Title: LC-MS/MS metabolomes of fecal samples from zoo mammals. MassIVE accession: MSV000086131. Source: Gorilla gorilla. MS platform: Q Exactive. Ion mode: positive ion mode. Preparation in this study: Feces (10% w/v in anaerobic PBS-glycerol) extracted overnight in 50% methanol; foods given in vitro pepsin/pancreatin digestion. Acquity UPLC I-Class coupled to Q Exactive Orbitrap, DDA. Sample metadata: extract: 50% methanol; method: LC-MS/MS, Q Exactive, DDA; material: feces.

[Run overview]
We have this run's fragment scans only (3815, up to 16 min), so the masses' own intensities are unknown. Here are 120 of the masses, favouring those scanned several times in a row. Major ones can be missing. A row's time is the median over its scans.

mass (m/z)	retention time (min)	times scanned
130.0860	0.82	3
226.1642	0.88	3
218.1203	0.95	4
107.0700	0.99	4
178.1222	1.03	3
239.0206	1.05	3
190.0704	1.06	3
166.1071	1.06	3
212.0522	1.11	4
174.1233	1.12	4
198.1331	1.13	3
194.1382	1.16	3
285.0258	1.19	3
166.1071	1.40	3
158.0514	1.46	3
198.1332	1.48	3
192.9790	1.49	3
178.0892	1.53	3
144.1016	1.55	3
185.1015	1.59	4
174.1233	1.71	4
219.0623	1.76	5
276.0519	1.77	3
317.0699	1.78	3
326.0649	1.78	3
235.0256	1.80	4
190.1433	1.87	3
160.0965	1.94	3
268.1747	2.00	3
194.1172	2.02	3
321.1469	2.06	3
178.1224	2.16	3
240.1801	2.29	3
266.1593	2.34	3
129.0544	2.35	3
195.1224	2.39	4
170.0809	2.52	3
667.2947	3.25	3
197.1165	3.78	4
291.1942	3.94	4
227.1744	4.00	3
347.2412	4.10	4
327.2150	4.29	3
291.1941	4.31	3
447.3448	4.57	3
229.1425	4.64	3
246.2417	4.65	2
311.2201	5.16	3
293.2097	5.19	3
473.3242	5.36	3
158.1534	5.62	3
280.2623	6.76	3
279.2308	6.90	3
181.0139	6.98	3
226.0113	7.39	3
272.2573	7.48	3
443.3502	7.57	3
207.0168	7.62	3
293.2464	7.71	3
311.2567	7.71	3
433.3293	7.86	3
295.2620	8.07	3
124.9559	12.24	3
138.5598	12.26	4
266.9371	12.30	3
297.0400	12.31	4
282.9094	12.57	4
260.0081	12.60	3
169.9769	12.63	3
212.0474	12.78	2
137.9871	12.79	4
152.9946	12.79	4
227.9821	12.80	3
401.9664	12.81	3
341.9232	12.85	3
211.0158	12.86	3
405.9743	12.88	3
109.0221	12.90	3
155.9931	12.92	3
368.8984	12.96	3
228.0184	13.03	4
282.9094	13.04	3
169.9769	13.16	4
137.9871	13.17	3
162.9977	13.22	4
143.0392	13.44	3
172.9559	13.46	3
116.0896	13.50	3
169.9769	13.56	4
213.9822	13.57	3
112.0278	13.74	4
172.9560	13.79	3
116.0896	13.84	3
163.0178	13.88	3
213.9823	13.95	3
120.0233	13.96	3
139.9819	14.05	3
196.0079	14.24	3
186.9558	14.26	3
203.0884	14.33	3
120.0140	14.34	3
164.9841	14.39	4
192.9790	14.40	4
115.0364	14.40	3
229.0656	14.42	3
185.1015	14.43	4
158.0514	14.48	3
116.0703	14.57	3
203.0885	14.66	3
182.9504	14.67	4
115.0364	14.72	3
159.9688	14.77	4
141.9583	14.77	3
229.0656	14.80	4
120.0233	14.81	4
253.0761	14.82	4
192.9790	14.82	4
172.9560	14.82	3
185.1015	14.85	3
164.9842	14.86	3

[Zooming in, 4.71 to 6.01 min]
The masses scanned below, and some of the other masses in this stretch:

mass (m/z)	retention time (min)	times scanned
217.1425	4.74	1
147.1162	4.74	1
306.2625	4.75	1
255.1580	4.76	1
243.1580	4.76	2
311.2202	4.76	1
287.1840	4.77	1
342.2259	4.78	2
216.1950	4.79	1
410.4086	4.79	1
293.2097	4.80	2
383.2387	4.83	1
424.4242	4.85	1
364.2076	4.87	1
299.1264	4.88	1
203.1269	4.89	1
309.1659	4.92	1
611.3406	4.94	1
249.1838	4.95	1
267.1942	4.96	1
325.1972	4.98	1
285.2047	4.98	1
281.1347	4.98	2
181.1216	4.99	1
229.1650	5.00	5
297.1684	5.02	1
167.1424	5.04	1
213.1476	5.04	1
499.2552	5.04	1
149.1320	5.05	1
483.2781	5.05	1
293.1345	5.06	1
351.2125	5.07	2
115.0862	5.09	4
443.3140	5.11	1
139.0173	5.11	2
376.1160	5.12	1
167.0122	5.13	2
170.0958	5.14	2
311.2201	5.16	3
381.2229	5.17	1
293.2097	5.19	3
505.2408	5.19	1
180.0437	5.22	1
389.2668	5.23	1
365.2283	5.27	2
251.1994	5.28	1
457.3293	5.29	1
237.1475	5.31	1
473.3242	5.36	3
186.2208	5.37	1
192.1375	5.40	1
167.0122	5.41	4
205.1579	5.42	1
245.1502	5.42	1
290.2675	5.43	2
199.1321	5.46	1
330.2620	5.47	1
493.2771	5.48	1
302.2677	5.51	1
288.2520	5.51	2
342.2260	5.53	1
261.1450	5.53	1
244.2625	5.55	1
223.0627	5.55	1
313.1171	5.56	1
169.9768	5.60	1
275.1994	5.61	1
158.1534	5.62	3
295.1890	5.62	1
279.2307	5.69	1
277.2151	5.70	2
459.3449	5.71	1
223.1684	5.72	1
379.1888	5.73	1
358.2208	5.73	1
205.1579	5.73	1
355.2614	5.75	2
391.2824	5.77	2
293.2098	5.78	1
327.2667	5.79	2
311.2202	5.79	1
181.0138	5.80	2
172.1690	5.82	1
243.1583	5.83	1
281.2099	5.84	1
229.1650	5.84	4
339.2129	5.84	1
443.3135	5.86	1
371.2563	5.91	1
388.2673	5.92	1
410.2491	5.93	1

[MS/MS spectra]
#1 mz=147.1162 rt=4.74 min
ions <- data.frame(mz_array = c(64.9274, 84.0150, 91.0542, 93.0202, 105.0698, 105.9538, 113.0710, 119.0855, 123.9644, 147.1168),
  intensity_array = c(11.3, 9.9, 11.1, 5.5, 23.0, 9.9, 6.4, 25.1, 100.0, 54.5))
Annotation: Tentative composition C11H15+. May be an in-source fragment.

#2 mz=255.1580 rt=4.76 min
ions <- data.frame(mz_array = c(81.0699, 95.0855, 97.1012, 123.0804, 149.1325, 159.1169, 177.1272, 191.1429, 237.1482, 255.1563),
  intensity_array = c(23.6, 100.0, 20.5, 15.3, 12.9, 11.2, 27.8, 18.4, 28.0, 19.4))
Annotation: Composition C14H23O4+; not identified further.
Fragment ions: 81.0699: C6H9+ | 95.0855: C7H11+ | 97.1012: C7H13+ | 123.0804: C8H11O+ | 149.1325: C11H17+ | 159.1169: C12H15+ | 177.1272: C12H17O+ (loss of C2H6O3) | 191.1429: C13H19O+ (loss of CH2O2 + H2O) | 237.1482: C14H21O3+ (loss of H2O) | 255.1563: precursor

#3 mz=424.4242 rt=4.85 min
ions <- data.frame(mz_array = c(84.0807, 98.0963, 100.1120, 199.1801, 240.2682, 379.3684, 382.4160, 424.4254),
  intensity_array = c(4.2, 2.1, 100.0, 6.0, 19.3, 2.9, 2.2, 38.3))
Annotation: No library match. Formula candidates: C26H54N3O+ 0.75. The first would be C26H53N3O as [M+H]+. Under C26H54N3O+: assigned product ions: 240.2682 C16H34N+, 199.1801 C11H23N2O+, 100.1120 C6H14N+, 84.0807 C5H10N+.

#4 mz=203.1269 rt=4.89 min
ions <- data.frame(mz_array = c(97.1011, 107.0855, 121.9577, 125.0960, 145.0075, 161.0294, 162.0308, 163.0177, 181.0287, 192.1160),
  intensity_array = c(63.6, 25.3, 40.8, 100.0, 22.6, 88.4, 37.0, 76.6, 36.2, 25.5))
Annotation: C10H19O4+; most likely C10H18O4 as [M+H]+. No structure assigned.

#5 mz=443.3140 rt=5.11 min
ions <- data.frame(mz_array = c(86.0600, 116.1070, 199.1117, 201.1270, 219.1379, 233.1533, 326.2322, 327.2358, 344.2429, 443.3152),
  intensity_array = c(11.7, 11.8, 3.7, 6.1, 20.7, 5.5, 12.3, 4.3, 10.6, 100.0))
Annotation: Tentative composition C28H43O4+.

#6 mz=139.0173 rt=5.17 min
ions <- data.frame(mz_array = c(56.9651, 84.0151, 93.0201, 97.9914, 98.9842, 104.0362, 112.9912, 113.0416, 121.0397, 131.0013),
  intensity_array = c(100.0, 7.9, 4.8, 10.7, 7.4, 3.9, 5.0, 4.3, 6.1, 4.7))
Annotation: Likely calcium adduct ion: CaC4H7N2O+.

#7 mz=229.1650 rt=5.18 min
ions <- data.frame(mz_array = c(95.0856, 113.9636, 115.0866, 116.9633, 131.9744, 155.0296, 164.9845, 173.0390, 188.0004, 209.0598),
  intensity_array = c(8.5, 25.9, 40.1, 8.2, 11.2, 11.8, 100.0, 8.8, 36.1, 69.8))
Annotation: Composition C10H21N4O2+; not identified further. This scan alone may not settle the call. Much of the strong signal is not assigned to this ion.

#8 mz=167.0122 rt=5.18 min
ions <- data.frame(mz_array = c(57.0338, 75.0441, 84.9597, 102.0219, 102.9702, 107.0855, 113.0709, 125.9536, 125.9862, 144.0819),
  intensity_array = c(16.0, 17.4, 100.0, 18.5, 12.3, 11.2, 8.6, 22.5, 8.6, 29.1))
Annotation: Likely calcium adduct ion: CaC5H7N2O2+.

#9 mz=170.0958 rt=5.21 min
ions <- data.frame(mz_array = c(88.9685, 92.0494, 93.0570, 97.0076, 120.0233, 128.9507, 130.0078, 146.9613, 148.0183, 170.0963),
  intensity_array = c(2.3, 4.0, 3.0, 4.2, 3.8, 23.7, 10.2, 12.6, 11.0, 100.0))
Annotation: Tentative composition C12H12N+.

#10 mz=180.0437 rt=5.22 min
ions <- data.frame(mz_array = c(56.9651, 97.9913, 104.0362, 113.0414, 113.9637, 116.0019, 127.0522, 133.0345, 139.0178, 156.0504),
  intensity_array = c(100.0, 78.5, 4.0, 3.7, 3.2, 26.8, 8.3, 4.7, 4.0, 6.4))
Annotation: Likely calcium adduct ion: CaC6H10N3O+.

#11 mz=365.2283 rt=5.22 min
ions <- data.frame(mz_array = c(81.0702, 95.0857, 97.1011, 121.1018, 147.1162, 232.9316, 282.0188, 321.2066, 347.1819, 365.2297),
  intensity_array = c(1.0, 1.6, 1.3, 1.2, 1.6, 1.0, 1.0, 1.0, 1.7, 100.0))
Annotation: Tentative composition C19H34NaO5+. Another ion of the same compound would help confirm this.

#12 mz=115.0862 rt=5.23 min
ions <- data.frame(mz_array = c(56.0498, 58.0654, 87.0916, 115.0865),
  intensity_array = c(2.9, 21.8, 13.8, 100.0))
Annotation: Tentatively 1,3-Dimethyl-2-imidazolidinone, CN1CCN(C)C1=O (C5H10N2O, [M+H]+).
Ranked candidates for C5H10N2O [M+H]+: 1,3-Dimethyl-2-imidazolidinone, CN1CCN(C)C1=O: 0.68 | 1-methylpiperazin-2-one, CN1CCNCC1=O: 0.07 | not listed: 0.25
Fragment ions: 56.0498: C3H6N+ (loss of C2H5NO) | 58.0654: C3H8N+ (loss of C2H3NO) | 87.0916: C4H11N2+ (loss of CO) | 115.0865: precursor

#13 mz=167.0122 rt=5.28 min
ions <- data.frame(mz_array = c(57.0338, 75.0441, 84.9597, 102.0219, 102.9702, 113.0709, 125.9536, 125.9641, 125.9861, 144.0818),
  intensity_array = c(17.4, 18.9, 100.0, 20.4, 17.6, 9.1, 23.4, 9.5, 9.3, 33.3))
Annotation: Likely calcium adduct ion: CaC5H7N2O2+.

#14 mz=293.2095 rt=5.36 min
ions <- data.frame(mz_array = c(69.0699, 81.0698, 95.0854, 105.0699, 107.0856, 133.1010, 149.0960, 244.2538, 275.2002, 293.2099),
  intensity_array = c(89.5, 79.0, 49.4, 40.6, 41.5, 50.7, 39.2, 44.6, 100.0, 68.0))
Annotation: Composition C18H29O3+; not identified further. Class: Fatty Acyls.
Fragment ions: 69.0699: C5H9+ | 81.0698: C6H9+ | 95.0854: C7H11+ | 105.0699: C8H9+ | 107.0856: C8H11+ | 133.1010: C10H13+ | 149.0960: C10H13O+ | 275.2002: C18H27O2+ (loss of H2O) | 293.2099: precursor

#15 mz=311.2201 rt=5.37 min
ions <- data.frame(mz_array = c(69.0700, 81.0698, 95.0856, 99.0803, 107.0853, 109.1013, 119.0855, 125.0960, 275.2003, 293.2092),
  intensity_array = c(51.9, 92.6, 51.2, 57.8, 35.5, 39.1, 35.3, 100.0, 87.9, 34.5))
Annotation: Composition C18H31O4+; not identified further. Class: Fatty Acyls.
Fragment ions: 69.0700: C5H9+ | 81.0698: C6H9+ | 95.0856: C7H11+ | 99.0803: C6H11O+ | 107.0853: C8H11+ | 109.1013: C8H13+ | 119.0855: C9H11+ | 125.0960: C8H13O+ | 275.2003: C18H27O2+ (loss of 2 H2O)

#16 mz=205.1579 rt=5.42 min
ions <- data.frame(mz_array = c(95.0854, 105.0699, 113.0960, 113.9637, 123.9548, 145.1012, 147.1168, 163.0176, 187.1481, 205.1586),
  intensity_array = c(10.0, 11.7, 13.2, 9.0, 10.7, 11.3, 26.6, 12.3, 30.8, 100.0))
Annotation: Composition C14H21O+; not identified further.
Fragment ions: 95.0854: C7H11+ | 105.0699: C8H9+ | 113.0960: C7H13O+ (loss of C7H8) | 145.1012: C11H13+ (loss of C3H8O) | 147.1168: C11H15+ (loss of C3H6O) | 187.1481: C14H19+ (loss of H2O) | 205.1586: precursor

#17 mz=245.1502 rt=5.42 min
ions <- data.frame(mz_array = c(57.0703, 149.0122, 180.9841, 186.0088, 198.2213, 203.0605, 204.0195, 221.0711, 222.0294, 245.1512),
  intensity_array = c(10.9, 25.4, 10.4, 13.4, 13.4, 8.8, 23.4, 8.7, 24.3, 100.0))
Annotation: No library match. No formula scored well. Small ions: 57.0703 C4H9+.

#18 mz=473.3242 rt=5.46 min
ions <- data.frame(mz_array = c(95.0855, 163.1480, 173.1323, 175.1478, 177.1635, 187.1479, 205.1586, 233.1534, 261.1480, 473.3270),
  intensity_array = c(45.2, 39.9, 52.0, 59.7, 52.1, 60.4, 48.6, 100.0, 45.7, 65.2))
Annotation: Level 3: related to the [M+H]+ ion of a known compound, C=C(C)C1CCC2(C(=O)O)CCC3(C)C(CCC4C5(C)CCC(=O)C(C)(C)C5C(O)CC43C)C12, with +O -CH2 (+1.9793 Da). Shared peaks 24, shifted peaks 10. Likely C29H44O5, observed as [M+H]+. Treat the relationship as a lead only.
Fragment ions: 95.0855: C7H11+ | 163.1480: C12H19+ | 173.1323: C13H17+ | 175.1478: C13H19+ | 177.1635: C13H21+ | 187.1479: C14H19+ | 205.1586: C14H21O+ | 233.1534: C15H21O2+ | 473.3270: precursor

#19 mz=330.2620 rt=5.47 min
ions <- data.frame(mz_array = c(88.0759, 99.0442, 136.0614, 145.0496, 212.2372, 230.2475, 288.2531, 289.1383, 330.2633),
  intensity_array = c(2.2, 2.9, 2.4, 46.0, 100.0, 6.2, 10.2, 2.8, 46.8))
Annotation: C18H36NO4+; most likely C18H35NO4 as [M+H]+. No structure assigned.
Fragment ions: 145.0496: C6H9O4+ | 212.2372: C14H30N+ | 230.2475: C14H32NO+ | 288.2531: C16H34NO3+ (loss of C2H2O) | 330.2633: precursor

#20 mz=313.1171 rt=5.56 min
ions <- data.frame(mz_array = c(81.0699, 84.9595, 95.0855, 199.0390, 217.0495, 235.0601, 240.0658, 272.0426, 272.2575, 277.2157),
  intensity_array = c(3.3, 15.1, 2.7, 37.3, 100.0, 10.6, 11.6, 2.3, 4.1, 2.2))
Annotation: Formula only (level 4): C17H16N2O4, [M+H]+.
Fragment ions: 199.0390: C12H7O3+ | 217.0495: C12H9O4+ (loss of C5H8N2) | 240.0658: C14H10NO3+ (loss of C3H7NO)

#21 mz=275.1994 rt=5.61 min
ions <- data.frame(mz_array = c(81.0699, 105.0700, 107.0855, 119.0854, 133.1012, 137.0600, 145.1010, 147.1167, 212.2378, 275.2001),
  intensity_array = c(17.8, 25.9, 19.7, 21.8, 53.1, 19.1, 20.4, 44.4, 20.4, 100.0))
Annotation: Composition C18H27O2+; not identified further. Class: Fatty Acyls.
Fragment ions: 81.0699: C6H9+ | 105.0700: C8H9+ | 107.0855: C8H11+ | 119.0854: C9H11+ | 133.1012: C10H13+ | 137.0600: C8H9O2+ | 145.1010: C11H13+ | 147.1167: C11H15+ | 275.2001: precursor

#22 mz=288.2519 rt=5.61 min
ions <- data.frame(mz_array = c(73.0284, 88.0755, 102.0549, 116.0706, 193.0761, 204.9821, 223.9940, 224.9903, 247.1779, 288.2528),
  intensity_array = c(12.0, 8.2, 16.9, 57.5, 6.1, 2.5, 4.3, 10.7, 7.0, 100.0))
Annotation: C16H34NO3+; most likely C16H33NO3 as [M+H]+. No structure assigned. Class: Carboxylic acids and derivatives.
Ranked candidates for C16H33NO3 [M+H]+: 2-(dodecylamino)-3-hydroxybutanoic acid, CCCCCCCCCCCCNC(C(=O)O)C(C)O: 0.11 | Lauryl diethanolamide, CCCCCCCCCCCC(=O)N(CCO)CCO: 0.08 | not listed: 0.81
Fragment ions: 73.0284: C3H5O2+ | 88.0755: C4H10NO+ | 102.0549: C4H8NO2+ | 116.0706: C5H10NO2+ | 288.2528: precursor

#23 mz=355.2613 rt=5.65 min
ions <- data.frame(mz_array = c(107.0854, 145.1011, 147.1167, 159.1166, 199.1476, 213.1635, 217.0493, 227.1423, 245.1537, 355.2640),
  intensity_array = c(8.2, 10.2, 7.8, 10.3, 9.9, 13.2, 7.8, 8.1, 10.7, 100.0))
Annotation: Composition C24H35O2+; not identified further. Class: Steroids and steroid derivatives.
Fragment ions: 107.0854: C8H11+ | 145.1011: C11H13+ | 147.1167: C11H15+ | 159.1166: C12H15+ | 199.1476: C15H19+ | 213.1635: C16H21+ | 227.1423: C16H19O+ | 245.1537: C16H21O2+ | 355.2640: precursor

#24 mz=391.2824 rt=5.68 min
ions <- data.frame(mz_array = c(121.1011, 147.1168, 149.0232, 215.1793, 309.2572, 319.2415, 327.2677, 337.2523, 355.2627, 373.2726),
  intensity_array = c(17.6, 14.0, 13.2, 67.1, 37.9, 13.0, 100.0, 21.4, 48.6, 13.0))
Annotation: Putatively 12-Ketolithocholic acid (C24H38O4, [M+H]+): C12CC(=O)C3(C)C(C(C)CCC(=O)O)CCC3C1CCC1CC(O)CCC12C. Class: Steroids and steroid derivatives.
Fragment ions: 121.1011: C9H13+ | 147.1168: C11H15+ | 215.1793: C16H23+ | 309.2572: C23H33+ | 319.2415: C24H31+ | 327.2677: C23H35O+ (loss of CH2O2 + H2O) | 337.2523: C24H33O+ (loss of 3 H2O) | 355.2627: C24H35O2+ (loss of 2 H2O) | 373.2726: C24H37O3+ (loss of H2O)

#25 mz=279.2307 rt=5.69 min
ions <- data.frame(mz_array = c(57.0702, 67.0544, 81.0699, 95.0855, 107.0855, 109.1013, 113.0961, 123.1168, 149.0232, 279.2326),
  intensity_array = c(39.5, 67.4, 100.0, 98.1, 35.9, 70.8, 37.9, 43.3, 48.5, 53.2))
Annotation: Composition C18H31O2+; not identified further. Class: Fatty Acyls.
Fragment ions: 57.0702: C4H9+ | 67.0544: C5H7+ | 81.0699: C6H9+ | 95.0855: C7H11+ | 107.0855: C8H11+ | 109.1013: C8H13+ | 113.0961: C7H13O+ | 123.1168: C9H15+ | 279.2326: precursor

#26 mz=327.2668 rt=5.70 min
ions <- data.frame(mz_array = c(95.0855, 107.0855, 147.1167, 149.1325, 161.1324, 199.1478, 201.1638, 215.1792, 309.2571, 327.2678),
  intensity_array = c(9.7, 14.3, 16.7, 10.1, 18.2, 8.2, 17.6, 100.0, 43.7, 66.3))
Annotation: Composition C23H35O+; not identified further. Class: Steroids and steroid derivatives.
Fragment ions: 95.0855: C7H11+ | 107.0855: C8H11+ | 147.1167: C11H15+ | 149.1325: C11H17+ | 161.1324: C12H17+ | 199.1478: C15H19+ | 201.1638: C15H21+ | 215.1792: C16H23+ | 309.2571: C23H33+ (loss of H2O) | 327.2678: precursor

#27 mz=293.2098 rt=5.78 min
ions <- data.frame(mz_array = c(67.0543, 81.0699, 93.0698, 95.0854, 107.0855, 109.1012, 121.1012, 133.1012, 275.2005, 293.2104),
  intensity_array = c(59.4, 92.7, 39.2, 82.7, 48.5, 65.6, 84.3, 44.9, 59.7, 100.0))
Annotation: Composition C18H29O3+; not identified further. Class: Fatty Acyls.
Fragment ions: 67.0543: C5H7+ | 81.0699: C6H9+ | 93.0698: C7H9+ | 95.0854: C7H11+ | 107.0855: C8H11+ | 109.1012: C8H13+ | 121.1012: C9H13+ | 133.1012: C10H13+ | 275.2005: C18H27O2+ (loss of H2O) | 293.2104: precursor

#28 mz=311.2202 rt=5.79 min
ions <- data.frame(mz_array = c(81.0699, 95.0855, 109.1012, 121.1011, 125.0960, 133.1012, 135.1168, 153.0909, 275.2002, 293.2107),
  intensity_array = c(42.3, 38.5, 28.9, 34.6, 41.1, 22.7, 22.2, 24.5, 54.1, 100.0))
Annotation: Composition C18H31O4+; not identified further.
Fragment ions: 81.0699: C6H9+ | 95.0855: C7H11+ | 109.1012: C8H13+ | 121.1011: C9H13+ | 125.0960: C8H13O+ | 133.1012: C10H13+ | 135.1168: C10H15+ | 153.0909: C9H13O2+ | 275.2002: C18H27O2+ (loss of 2 H2O) | 293.2107: C18H29O3+ (loss of H2O)

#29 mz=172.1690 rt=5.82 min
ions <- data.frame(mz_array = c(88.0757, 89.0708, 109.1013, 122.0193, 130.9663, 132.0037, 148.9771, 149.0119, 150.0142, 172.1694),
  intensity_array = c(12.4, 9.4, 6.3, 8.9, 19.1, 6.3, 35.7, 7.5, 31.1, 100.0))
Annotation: C10H22NO+; most likely C10H21NO as [M+H]+. No structure assigned.

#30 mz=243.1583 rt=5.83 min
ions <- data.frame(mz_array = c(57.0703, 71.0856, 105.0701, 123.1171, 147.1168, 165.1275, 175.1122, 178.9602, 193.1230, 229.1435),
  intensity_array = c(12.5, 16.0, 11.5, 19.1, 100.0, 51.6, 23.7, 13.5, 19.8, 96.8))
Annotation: A weak lead: FA 12:2;O2 methyl ester, C13H22O4, [M+H]+.
Fragment ions: 57.0703: C4H9+ | 71.0856: C5H11+ | 105.0701: C8H9+ | 123.1171: C9H15+ | 147.1168: C11H15+ | 165.1275: C11H17O+ (loss of C2H6O3) | 175.1122: C12H15O+ | 193.1230: C12H17O2+ | 229.1435: C12H21O4+ (loss of CH2)

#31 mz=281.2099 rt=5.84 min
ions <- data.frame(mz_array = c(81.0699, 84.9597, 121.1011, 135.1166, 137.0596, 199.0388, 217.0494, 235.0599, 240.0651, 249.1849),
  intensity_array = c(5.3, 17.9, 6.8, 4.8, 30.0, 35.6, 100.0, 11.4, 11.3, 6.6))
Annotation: Tentative composition C17H29O3+. Another ion of the same compound would help confirm this. Much of the strong signal is not assigned to this ion.

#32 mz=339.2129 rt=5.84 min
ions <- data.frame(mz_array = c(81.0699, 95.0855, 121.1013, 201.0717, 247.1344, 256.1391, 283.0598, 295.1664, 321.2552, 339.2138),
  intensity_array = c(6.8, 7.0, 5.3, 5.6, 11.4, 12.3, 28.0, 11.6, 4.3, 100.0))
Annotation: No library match. No formula scored well. Small ions: 121.1013 C9H13+, 95.0855 C7H11+, 81.0699 C6H9+.

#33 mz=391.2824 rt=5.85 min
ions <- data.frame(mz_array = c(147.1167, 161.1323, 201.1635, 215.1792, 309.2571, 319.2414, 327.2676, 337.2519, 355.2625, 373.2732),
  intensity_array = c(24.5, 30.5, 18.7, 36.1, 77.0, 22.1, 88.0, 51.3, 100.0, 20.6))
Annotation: Level 2: 12-Ketolithocholic acid | C24H38O4 | [M+H]+ | CC(CCC(=O)O)C1CCC2C3CCC4CC(O)CCC4(C)C3CC(=O)C12C. Belongs to Lipids and lipid-like molecules / Steroids and steroid derivatives.
Fragment ions: 147.1167: C11H15+ | 161.1323: C12H17+ | 201.1635: C15H21+ | 215.1792: C16H23+ | 309.2571: C23H33+ | 319.2414: C24H31+ | 327.2676: C23H35O+ (loss of CH2O2 + H2O) | 337.2519: C24H33O+ (loss of 3 H2O) | 355.2625: C24H35O2+ (loss of 2 H2O) | 373.2732: C24H37O3+ (loss of H2O)

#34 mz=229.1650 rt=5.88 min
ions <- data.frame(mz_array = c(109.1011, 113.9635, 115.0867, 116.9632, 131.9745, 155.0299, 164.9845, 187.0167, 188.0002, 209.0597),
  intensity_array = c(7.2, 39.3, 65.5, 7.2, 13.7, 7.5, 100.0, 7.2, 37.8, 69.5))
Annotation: Composition C10H21N4O2+; not identified further. This scan alone may not settle the call. Much of the strong signal is not assigned to this ion.

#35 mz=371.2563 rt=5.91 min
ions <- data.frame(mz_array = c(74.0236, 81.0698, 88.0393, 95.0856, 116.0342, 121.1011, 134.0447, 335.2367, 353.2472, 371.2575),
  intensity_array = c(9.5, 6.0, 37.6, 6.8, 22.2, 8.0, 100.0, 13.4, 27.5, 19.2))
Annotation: Tentative composition C24H35O3+. Much of the strong signal is not assigned to this ion.

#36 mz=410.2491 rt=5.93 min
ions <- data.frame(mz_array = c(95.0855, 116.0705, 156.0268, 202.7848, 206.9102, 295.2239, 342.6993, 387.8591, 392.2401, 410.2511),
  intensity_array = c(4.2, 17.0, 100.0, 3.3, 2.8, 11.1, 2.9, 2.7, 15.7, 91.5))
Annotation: Tentative composition C20H37NNaO6+. Class: Carboxylic acids and derivatives.
Fragment ions: 95.0855: C7H11+ | 116.0705: C5H10NO2+ | 156.0268: C4H7NNaO4+ | 295.2239: C16H32NaO3+ | 392.2401: C20H35NNaO5+ (loss of H2O) | 410.2511: precursor

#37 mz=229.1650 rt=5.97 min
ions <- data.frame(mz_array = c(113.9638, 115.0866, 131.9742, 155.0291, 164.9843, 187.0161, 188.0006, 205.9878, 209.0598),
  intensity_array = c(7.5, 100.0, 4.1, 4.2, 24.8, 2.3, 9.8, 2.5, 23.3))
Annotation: Composition C10H21N4O2+; not identified further.
Fragment ions: 115.0866: C5H11N2O+

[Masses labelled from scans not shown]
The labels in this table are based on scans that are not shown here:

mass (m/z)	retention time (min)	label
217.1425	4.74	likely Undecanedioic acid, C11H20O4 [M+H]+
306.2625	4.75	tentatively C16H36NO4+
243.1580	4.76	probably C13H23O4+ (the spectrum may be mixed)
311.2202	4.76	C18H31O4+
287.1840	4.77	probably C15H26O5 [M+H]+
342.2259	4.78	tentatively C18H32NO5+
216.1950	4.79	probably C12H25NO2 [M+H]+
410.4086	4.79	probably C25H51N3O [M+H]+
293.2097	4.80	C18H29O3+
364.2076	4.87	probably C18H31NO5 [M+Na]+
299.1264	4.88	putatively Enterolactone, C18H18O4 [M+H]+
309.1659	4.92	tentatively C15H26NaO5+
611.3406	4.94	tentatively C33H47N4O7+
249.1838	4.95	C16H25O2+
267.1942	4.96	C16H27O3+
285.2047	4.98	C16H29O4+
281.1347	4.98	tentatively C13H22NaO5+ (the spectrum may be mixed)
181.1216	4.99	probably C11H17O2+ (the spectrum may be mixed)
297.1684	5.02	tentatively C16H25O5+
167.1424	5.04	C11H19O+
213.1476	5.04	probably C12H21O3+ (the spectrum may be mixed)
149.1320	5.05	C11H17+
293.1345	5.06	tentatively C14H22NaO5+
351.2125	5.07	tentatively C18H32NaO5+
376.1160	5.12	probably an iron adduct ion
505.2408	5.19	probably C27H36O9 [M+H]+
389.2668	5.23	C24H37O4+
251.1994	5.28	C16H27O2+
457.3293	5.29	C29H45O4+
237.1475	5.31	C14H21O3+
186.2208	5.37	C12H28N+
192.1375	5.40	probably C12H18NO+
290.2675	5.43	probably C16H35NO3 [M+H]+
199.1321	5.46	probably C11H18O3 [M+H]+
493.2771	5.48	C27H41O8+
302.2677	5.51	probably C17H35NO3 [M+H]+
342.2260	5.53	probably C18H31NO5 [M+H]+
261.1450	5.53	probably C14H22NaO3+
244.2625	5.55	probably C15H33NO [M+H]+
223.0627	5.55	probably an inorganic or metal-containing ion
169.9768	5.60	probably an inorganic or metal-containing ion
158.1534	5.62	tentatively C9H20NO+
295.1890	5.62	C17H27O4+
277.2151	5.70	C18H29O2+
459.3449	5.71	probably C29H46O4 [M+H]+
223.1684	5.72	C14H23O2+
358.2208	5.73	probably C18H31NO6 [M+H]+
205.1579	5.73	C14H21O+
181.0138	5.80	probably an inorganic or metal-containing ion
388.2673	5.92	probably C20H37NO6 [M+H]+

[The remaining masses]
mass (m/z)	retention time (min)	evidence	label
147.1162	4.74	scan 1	tentatively C11H15+
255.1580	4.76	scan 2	C14H23O4+
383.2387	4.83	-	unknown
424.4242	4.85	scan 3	unknown
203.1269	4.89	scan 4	probably C10H18O4 [M+H]+
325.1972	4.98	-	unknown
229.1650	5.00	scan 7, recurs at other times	probably C10H21N4O2+ (the spectrum may be mixed) (perhaps background, or a peak's tail)
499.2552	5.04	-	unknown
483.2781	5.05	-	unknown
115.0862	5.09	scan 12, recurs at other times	tentatively 1,3-Dimethyl-2-imidazolidinone, C5H10N2O [M+H]+ (perhaps background, or a peak's tail)
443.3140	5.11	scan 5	tentatively C28H43O4+
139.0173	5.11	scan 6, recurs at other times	probably a calcium adduct ion (perhaps background, or a peak's tail)
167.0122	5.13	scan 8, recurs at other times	probably a calcium adduct ion (perhaps background, or a peak's tail)
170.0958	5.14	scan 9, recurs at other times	tentatively C12H12N+ (perhaps background, or a peak's tail)
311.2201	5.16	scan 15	C18H31O4+
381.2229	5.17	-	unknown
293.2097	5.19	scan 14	C18H29O3+
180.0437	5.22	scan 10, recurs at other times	probably a calcium adduct ion (perhaps background, or a peak's tail)
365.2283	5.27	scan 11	tentatively C19H34NaO5+
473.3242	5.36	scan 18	probably C29H44O5 [M+H]+
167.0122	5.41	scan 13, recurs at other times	probably a calcium adduct ion (perhaps background, or a peak's tail)
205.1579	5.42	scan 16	C14H21O+
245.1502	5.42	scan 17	unknown
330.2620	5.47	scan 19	probably C18H35NO4 [M+H]+
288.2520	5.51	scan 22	probably C16H33NO3 [M+H]+
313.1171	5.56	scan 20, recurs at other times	probably C17H16N2O4 [M+H]+ (perhaps background, or a peak's tail)
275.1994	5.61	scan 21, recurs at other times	C18H27O2+ (perhaps background, or a peak's tail)
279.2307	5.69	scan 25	C18H31O2+
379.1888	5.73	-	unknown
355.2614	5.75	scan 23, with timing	probably [M+H-2H2O]+ of the molecule that gives 391.2824 (putatively 12-Ketolithocholic acid)
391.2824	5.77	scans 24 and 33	putatively 12-Ketolithocholic acid, C24H38O4 [M+H]+
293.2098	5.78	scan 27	C18H29O3+
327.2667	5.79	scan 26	C23H35O+
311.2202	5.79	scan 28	C18H31O4+
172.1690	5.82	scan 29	probably C10H21NO [M+H]+
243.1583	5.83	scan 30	tentatively FA 12:2;O2 methyl ester, C13H22O4 [M+H]+
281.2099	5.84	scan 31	tentatively C17H29O3+ (the spectrum may be mixed)
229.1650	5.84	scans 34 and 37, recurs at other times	probably C10H21N4O2+ (the spectrum may be mixed) (perhaps background, or a peak's tail)
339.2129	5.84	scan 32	unknown
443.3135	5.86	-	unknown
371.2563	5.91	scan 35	tentatively C24H35O3+ (the spectrum may be mixed)
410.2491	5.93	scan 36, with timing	probably [M+Na]+ of the molecule that gives 388.2673 (C20H37NO6)

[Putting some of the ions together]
- At 5.77 min, 2 masses probably come from one molecule, putatively 12-Ketolithocholic acid (C24H38O4): 391.2824 [M+H]+ and 355.2614 [M+H-2H2O]+.
- At 5.92 min, 2 masses probably come from one molecule, C20H37NO6: 388.2673 [M+H]+ and 410.2491 [M+Na]+.